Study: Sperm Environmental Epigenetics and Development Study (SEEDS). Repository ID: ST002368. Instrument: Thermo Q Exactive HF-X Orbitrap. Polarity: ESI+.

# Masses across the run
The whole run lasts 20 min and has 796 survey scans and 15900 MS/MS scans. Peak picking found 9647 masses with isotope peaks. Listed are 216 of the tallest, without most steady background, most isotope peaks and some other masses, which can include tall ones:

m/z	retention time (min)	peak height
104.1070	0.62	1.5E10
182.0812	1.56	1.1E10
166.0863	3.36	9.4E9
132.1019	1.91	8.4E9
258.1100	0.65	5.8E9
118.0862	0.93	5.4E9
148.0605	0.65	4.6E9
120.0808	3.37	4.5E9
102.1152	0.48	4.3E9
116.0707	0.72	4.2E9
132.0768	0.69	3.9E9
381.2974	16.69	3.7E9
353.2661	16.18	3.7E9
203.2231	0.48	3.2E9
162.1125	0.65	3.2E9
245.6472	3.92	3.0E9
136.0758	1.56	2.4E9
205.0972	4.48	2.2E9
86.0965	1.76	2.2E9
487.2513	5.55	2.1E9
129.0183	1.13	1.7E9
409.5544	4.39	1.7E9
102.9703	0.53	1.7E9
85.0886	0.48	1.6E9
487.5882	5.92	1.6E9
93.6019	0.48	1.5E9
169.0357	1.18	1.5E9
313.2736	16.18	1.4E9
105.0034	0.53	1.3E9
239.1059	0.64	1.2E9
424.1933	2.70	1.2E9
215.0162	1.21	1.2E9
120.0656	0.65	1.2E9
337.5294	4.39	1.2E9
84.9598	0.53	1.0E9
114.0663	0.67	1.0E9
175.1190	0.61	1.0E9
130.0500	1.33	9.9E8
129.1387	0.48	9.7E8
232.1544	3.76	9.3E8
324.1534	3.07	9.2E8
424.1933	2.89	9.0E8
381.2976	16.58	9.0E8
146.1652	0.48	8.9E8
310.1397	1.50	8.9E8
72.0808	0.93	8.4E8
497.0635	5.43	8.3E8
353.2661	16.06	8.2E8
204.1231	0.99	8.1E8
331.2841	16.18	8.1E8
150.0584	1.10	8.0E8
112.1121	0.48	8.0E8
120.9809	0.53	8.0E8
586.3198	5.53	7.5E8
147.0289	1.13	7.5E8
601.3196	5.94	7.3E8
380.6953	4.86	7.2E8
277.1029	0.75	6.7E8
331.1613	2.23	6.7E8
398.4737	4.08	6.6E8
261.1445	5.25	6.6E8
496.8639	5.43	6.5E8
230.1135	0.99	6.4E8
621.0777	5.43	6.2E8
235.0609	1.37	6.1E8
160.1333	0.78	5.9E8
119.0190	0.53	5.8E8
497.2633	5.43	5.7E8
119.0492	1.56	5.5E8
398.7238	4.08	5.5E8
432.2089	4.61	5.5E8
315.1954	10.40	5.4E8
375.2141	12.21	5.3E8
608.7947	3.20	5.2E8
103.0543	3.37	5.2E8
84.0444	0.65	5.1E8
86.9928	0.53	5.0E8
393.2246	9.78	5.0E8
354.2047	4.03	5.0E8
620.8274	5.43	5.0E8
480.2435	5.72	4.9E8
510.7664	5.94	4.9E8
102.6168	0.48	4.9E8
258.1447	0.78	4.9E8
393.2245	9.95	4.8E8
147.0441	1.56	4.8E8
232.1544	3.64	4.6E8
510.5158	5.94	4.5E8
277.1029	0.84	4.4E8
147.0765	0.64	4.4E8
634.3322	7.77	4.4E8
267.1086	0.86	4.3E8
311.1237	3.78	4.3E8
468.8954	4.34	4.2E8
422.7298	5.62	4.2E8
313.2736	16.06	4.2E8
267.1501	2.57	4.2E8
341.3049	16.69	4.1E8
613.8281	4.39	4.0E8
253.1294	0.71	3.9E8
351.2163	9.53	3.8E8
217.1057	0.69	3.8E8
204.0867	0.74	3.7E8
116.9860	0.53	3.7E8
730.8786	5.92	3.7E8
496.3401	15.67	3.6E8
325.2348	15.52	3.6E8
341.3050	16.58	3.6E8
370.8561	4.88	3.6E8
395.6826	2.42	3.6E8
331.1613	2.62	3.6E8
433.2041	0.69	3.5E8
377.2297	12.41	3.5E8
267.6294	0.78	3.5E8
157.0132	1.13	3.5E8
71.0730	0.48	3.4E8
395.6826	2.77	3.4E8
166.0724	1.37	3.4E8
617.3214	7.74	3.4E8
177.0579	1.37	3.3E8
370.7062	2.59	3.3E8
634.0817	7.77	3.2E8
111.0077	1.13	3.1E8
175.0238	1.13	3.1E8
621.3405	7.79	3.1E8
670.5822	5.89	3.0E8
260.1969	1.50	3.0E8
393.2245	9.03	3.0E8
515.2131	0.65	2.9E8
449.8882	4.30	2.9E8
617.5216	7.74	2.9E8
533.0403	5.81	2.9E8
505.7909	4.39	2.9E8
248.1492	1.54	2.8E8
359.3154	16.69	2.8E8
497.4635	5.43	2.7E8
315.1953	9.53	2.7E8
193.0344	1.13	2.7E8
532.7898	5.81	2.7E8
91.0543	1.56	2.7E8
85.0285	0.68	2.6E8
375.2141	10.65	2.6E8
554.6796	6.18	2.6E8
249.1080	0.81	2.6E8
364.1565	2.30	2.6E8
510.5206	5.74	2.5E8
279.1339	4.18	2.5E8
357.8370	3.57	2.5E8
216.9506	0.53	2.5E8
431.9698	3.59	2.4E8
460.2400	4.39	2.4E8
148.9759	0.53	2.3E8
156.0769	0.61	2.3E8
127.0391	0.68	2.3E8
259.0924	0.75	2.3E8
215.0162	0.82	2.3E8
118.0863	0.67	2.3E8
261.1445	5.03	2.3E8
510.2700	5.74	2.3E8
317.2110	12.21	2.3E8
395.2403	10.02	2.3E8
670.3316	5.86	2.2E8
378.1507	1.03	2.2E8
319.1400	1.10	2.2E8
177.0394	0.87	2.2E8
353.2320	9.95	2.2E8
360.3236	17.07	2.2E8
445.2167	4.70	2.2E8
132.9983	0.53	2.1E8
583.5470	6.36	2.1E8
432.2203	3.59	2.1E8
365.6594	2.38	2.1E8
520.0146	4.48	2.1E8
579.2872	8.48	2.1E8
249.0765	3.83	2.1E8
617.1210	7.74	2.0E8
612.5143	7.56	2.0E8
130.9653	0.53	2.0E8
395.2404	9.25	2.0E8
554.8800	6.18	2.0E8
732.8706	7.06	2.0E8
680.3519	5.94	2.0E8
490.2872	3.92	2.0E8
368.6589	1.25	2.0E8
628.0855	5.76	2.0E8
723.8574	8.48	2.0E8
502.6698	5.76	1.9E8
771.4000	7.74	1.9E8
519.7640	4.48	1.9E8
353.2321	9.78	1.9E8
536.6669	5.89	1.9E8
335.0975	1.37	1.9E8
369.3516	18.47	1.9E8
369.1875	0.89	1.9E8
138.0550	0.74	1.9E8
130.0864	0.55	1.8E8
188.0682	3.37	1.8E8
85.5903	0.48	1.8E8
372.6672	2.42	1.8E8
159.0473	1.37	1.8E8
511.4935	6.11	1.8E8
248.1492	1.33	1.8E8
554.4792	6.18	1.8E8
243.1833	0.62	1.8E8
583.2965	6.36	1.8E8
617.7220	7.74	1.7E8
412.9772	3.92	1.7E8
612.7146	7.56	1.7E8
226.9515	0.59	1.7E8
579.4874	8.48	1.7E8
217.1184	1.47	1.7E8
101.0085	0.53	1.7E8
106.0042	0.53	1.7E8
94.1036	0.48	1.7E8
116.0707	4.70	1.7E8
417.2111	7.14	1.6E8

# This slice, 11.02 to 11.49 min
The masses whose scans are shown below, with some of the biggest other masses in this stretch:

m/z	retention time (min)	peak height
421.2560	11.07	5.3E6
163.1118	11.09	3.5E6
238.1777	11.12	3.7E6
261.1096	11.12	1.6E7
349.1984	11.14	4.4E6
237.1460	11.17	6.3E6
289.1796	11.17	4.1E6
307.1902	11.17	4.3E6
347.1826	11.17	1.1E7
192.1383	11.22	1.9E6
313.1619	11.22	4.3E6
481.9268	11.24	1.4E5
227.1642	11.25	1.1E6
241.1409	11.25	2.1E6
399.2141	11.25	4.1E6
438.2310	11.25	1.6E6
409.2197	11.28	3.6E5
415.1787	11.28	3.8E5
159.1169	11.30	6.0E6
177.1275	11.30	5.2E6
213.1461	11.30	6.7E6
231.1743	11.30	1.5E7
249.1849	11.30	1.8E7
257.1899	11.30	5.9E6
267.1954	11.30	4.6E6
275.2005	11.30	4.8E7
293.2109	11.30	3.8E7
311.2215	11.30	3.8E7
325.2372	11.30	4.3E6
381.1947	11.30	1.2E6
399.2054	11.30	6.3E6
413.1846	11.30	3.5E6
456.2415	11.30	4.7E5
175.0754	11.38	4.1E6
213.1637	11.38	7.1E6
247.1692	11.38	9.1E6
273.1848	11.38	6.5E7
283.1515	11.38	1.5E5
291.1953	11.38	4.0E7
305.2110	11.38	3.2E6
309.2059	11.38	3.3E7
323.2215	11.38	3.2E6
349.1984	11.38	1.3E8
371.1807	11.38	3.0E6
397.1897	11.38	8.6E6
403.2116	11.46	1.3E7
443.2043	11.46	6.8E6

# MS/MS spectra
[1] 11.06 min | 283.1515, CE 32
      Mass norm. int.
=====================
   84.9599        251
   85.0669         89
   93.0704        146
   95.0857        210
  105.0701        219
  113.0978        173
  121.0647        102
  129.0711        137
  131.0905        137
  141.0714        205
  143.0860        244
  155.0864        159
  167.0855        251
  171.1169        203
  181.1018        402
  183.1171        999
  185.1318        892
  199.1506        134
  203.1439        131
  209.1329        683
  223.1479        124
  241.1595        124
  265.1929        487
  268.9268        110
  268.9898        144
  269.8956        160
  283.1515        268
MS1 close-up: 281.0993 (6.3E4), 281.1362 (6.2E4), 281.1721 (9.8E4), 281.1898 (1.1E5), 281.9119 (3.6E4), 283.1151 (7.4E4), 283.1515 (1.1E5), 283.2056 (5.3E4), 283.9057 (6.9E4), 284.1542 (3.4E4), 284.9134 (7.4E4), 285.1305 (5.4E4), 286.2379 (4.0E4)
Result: Fragments with one fitting formula: 171.1169 C13H15+, 143.0860 C11H11+, 105.0701 C8H9+, 95.0857 C7H11+, 93.0704 C7H9+. The spectrum may be mixed.

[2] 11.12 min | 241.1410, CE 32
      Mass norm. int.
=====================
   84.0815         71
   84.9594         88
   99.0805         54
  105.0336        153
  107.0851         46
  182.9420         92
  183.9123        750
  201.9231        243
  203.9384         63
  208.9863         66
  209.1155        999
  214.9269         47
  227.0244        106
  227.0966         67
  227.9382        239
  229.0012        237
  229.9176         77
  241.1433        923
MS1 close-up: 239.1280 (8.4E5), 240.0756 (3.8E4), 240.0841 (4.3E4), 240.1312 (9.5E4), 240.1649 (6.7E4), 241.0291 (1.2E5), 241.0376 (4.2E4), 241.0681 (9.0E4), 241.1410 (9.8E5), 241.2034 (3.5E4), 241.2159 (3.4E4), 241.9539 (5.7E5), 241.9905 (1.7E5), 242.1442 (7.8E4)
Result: Precursor loses CH4O to 209.1155. Fragments with one fitting formula: 99.0805 C6H11O+.

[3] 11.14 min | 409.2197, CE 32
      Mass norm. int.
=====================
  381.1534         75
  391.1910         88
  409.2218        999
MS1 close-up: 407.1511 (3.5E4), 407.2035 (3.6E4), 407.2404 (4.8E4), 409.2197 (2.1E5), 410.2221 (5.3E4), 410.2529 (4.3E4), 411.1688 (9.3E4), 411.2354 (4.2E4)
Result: Tentative composition C20H34NaO7+. This ion alone may not settle the call.

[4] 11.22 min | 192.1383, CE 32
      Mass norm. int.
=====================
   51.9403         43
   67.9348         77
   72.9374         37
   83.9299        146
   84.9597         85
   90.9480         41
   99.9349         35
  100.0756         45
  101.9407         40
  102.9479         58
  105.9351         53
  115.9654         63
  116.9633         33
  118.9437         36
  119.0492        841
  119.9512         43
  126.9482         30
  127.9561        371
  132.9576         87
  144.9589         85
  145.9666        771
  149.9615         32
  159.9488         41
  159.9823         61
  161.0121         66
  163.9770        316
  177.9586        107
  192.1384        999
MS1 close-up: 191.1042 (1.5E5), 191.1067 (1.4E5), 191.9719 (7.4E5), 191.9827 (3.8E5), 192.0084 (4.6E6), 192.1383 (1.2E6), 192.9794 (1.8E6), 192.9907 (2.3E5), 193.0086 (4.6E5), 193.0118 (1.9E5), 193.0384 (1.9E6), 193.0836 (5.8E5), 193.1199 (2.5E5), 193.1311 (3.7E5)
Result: Ion formula C12H18NO+; adduct and structure open. The spectrum may be mixed.

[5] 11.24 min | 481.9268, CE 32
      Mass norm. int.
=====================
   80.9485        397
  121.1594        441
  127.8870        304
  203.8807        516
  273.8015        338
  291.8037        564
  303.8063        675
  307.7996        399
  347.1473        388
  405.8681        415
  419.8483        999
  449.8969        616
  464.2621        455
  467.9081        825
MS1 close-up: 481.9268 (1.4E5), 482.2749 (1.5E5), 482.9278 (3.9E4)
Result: Likely inorganic or metal-containing ion. The spectrum may be mixed.

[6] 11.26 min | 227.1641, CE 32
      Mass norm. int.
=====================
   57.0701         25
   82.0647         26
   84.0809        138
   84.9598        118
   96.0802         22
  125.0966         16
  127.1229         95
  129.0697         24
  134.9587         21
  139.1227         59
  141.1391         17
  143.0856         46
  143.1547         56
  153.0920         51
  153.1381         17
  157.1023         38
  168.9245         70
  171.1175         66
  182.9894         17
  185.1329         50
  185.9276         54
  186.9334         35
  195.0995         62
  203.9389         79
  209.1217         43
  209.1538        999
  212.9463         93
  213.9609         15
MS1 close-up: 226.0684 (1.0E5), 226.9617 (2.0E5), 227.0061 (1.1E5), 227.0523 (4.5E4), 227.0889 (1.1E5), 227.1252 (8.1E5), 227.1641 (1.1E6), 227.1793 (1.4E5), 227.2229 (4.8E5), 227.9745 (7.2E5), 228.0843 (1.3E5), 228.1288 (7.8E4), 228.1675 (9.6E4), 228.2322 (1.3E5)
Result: Precursor loses H2O to 209.1538. The spectrum may be mixed.

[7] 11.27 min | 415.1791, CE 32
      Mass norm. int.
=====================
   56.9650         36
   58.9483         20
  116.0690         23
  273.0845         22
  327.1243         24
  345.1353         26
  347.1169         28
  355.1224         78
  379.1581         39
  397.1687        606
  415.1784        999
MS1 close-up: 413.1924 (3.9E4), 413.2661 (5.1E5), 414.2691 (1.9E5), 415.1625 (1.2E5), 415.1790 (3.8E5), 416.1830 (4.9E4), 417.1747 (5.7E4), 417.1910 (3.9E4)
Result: Likely metal adduct ion.

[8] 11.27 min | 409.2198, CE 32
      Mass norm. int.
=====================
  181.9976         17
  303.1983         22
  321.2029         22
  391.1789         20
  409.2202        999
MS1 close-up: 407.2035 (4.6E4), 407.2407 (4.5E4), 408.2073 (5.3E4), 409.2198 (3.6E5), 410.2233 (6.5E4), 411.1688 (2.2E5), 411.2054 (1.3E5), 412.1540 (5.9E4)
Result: Tentative composition C20H34NaO7+. This ion alone may not settle the call.

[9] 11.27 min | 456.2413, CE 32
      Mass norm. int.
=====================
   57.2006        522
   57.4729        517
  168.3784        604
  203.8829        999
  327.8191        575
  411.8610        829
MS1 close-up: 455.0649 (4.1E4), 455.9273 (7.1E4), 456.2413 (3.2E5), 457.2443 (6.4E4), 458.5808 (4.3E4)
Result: Tentative composition C23H38NO6S+. This ion alone may not settle the call. Much of the strong signal is not assigned to this ion.

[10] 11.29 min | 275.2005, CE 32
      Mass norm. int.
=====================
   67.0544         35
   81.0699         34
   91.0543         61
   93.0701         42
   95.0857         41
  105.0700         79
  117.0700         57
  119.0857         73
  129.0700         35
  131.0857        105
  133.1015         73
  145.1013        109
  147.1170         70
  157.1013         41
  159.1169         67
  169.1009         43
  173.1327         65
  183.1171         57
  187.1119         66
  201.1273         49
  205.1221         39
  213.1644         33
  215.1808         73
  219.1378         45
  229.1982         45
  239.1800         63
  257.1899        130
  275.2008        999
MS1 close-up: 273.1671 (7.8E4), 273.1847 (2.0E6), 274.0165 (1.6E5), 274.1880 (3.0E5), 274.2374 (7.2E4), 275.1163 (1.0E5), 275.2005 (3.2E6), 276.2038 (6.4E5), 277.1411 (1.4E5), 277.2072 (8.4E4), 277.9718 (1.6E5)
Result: Ion formula C18H27O2+; adduct and structure open.
Annotated peaks:
275.2008: precursor
257.1899: C18H25O+
239.1800: C18H23+
219.1378: C14H19O2+
213.1644: C16H21+
205.1221: C13H17O2+
201.1273: C14H17O+
187.1119: C13H15O+
173.1327: C13H17+
159.1169: C12H15+
157.1013: C12H13+
147.1170: C11H15+
145.1013: C11H13+
133.1015: C10H13+
131.0857: C10H11+
129.0700: C10H9+
119.0857: C9H11+
117.0700: C9H9+
105.0700: C8H9+
95.0857: C7H11+
93.0701: C7H9+
91.0543: C7H7+
81.0699: C6H9+
67.0544: C5H7+

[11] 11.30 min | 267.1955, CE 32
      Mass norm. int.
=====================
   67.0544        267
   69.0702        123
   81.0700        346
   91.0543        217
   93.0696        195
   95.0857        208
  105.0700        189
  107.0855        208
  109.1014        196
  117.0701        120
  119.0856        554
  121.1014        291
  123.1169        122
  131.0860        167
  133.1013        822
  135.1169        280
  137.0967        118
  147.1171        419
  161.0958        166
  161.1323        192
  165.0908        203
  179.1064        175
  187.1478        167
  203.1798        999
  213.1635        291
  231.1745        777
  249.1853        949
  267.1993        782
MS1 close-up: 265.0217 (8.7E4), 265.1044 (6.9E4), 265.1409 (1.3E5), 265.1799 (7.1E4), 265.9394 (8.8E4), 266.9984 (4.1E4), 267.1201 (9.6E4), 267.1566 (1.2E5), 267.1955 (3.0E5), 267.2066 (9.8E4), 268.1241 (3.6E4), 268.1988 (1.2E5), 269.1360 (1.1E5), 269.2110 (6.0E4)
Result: Precursor loses H2O to 249.1853, 2 H2O to 231.1745, CH2O2 + H2O to 203.1798. Tentative formulas, best first: C16H27O3+, score 0.98. If C16H27O3+: peaks explained: 249.1853 C16H25O2+, 231.1745 C16H23O+, 213.1635 C16H21+, 203.1798 C15H23+, 187.1478 C14H19+, 179.1064 C11H15O2+, 165.0908 C10H13O2+, 161.1323 C12H17+, 147.1171 C11H15+, 137.0967 C9H13O+, 135.1169 C10H15+, 133.1013 C10H13+, 131.0860 C10H11+, 123.1169 C9H15+, 121.1014 C9H13+, 119.0856 C9H11+, 117.0701 C9H9+, 109.1014 C8H13+, 107.0855 C8H11+, 105.0700 C8H9+, 95.0857 C7H11+, 93.0696 C7H9+, 91.0543 C7H7+, 81.0700 C6H9+, 69.0702 C5H9+, 67.0544 C5H7+. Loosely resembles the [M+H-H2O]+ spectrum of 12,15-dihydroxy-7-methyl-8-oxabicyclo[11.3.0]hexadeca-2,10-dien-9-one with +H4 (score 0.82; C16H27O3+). The spectrum may be mixed.

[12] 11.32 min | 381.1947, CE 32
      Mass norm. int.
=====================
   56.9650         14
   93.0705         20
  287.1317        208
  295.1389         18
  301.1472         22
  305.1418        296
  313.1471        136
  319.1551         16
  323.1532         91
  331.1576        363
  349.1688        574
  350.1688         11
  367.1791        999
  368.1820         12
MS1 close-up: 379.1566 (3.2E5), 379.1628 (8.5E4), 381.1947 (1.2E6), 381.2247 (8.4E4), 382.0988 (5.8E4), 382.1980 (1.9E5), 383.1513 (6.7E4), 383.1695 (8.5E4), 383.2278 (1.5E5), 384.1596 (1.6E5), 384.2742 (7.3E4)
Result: Precursor loses CH4O to 349.1688. Tentative formulas, best first: C17H33O7S+, score 0.16.

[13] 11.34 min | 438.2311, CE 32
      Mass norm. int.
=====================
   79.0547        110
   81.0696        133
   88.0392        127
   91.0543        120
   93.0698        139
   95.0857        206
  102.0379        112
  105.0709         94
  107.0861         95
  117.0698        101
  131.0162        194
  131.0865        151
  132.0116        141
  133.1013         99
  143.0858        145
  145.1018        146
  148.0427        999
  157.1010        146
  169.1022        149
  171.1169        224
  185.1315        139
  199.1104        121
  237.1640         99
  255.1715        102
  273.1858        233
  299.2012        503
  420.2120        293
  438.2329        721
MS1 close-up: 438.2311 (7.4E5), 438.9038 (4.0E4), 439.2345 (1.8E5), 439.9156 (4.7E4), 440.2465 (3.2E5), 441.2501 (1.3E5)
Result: Ion formula C23H36NO5S+; adduct and structure open.
Annotated peaks:
438.2329: precursor
299.2012: C20H27O2+
273.1858: C18H25O2+
237.1640: C18H21+
171.1169: C13H15+
169.1022: C13H13+
157.1010: C12H13+
148.0427: C5H10NO2S+
145.1018: C11H13+
143.0858: C11H11+
133.1013: C10H13+
132.0116: C4H6NO2S+
131.0865: C10H11+
131.0162: C5H7O2S+
117.0698: C9H9+
107.0861: C8H11+
105.0709: C8H9+
102.0379: C4H8NS+
95.0857: C7H11+
93.0698: C7H9+
91.0543: C7H7+
88.0392: C3H6NO2+
81.0696: C6H9+
79.0547: C6H7+

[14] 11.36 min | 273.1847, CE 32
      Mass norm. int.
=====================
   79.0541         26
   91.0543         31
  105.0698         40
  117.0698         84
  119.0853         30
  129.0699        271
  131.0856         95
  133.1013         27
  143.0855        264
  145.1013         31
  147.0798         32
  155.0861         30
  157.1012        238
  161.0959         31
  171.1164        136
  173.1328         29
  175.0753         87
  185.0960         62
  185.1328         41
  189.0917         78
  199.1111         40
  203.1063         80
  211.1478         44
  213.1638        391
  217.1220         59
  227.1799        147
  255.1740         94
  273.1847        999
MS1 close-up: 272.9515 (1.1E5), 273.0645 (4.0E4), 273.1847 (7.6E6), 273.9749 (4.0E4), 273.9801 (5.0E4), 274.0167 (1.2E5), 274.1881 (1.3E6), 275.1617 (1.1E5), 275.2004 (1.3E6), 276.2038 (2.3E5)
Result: Ion formula C18H25O2+; adduct and structure open. May be an in-source fragment.
Annotated peaks:
273.1847: precursor
255.1740: C18H23O+
227.1799: C17H23+
217.1220: C14H17O2+
213.1638: C16H21+
211.1478: C16H19+
203.1063: C13H15O2+
199.1111: C14H15O+
189.0917: C12H13O2+
185.1328: C14H17+
185.0960: C13H13O+
175.0753: C11H11O2+
173.1328: C13H17+
171.1164: C13H15+
161.0959: C11H13O+
157.1012: C12H13+
155.0861: C12H11+
147.0798: C10H11O+
145.1013: C11H13+
143.0855: C11H11+
133.1013: C10H13+
131.0856: C10H11+
129.0699: C10H9+
119.0853: C9H11+
117.0698: C9H9+
105.0698: C8H9+
91.0543: C7H7+
79.0541: C6H7+

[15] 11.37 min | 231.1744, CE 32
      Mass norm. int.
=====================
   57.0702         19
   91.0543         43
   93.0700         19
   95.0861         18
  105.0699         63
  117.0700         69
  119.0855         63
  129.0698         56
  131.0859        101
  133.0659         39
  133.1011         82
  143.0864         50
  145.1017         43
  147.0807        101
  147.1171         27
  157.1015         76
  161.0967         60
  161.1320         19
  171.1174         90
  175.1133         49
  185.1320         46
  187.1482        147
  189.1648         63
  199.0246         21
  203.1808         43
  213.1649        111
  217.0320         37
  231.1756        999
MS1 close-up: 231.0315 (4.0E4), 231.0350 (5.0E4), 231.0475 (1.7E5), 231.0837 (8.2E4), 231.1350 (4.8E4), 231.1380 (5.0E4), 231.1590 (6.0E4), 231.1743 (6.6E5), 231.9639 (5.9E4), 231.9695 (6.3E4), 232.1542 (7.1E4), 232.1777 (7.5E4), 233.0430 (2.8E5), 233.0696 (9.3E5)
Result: Ion formula C16H23O+; adduct and structure open.
Annotated peaks:
231.1756: precursor
213.1649: C16H21+
189.1648: C14H21+
187.1482: C14H19+
185.1320: C14H17+
171.1174: C13H15+
161.1320: C12H17+
161.0967: C11H13O+
157.1015: C12H13+
147.1171: C11H15+
147.0807: C10H11O+
145.1017: C11H13+
143.0864: C11H11+
133.1011: C10H13+
131.0859: C10H11+
129.0698: C10H9+
119.0855: C9H11+
117.0700: C9H9+
105.0699: C8H9+
95.0861: C7H11+
93.0700: C7H9+
91.0543: C7H7+
57.0702: C4H9+

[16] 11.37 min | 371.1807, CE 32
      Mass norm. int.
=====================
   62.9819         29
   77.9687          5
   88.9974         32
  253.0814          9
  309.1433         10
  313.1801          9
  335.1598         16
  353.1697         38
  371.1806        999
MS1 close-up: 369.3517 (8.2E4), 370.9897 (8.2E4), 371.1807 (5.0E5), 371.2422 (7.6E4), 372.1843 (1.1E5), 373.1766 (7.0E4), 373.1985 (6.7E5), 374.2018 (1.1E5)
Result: Precursor loses H2O to 353.1697, 2 H2O to 335.1598.

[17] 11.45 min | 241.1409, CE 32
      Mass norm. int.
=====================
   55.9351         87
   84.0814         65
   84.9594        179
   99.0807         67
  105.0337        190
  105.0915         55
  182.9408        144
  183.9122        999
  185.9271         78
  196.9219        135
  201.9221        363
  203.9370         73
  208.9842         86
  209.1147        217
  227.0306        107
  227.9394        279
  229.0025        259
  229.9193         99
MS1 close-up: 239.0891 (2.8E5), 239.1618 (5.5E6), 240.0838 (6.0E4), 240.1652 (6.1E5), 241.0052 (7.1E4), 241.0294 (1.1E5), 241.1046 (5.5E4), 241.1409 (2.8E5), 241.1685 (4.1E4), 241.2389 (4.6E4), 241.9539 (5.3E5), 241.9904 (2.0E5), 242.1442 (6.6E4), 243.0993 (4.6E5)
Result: Fragments with one fitting formula: 105.0915 C5H13O2+, 99.0807 C6H11O+. The spectrum may be mixed.

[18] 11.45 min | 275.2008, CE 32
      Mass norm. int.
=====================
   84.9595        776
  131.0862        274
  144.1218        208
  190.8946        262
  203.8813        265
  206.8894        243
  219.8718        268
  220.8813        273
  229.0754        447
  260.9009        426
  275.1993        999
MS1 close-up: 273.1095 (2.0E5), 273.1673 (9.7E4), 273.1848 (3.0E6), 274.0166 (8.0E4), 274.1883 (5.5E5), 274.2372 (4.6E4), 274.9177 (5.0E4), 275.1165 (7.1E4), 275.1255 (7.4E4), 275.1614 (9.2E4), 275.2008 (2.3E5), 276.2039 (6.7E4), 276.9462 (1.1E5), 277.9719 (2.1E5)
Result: Ion formula C18H27O2+; adduct and structure open. This scan alone may not settle the call. Much of the strong signal is not assigned to this ion. The spectrum may be mixed.

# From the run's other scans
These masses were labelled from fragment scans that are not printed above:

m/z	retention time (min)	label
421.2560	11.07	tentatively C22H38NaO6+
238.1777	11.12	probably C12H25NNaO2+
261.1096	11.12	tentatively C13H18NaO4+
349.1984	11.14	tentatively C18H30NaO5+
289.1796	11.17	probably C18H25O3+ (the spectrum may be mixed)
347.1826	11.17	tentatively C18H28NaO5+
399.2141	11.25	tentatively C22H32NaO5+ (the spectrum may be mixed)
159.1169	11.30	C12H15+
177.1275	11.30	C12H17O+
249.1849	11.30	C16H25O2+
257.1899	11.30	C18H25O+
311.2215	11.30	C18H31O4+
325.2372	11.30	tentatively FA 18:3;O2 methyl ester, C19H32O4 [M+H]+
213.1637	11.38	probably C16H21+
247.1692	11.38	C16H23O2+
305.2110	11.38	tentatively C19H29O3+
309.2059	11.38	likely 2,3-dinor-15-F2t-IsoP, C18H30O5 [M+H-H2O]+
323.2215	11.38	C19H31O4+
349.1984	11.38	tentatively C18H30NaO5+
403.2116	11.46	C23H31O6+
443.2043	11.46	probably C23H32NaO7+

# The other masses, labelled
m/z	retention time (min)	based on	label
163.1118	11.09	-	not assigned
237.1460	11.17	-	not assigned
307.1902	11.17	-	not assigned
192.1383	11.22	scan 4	probably C12H18NO+ (the spectrum may be mixed)
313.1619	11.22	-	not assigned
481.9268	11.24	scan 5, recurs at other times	probably an inorganic or metal-containing ion (perhaps background, or a peak's tail)
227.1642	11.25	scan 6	not assigned
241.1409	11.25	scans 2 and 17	not assigned
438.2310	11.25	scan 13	C23H36NO5S+
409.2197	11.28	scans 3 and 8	tentatively C20H34NaO7+
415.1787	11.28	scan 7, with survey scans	probably an isotope peak of 413.1846
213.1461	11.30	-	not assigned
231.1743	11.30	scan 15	C16H23O+
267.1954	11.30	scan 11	not assigned
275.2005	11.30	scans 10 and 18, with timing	probably [M+H-2H2O]+ of the molecule that gives 311.2215 (C18H30O4)
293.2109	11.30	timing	probably [M+H-H2O]+ of the molecule that gives 311.2215 (C18H30O4)
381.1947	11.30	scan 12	not assigned
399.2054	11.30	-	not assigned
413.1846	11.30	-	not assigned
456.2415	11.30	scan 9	tentatively C23H38NO6S+ (the spectrum may be mixed)
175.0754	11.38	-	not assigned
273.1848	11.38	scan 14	C18H25O2+
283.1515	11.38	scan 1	not assigned
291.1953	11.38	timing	probably [M+H-2H2O]+ of the molecule that gives 309.2059 (likely 2,3-dinor-15-F2t-IsoP)
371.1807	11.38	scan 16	not assigned
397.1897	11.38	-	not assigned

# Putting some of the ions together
- At 11.30 min, 3 masses probably come from one molecule, C18H30O4: 311.2215 [M+H]+, 293.2109 [M+H-H2O]+ and 275.2005 [M+H-2H2O]+.
- At 11.38 min, 2 masses probably come from one molecule, likely 2,3-dinor-15-F2t-IsoP (C18H30O5): 309.2059 [M+H-H2O]+ and 291.1953 [M+H-2H2O]+.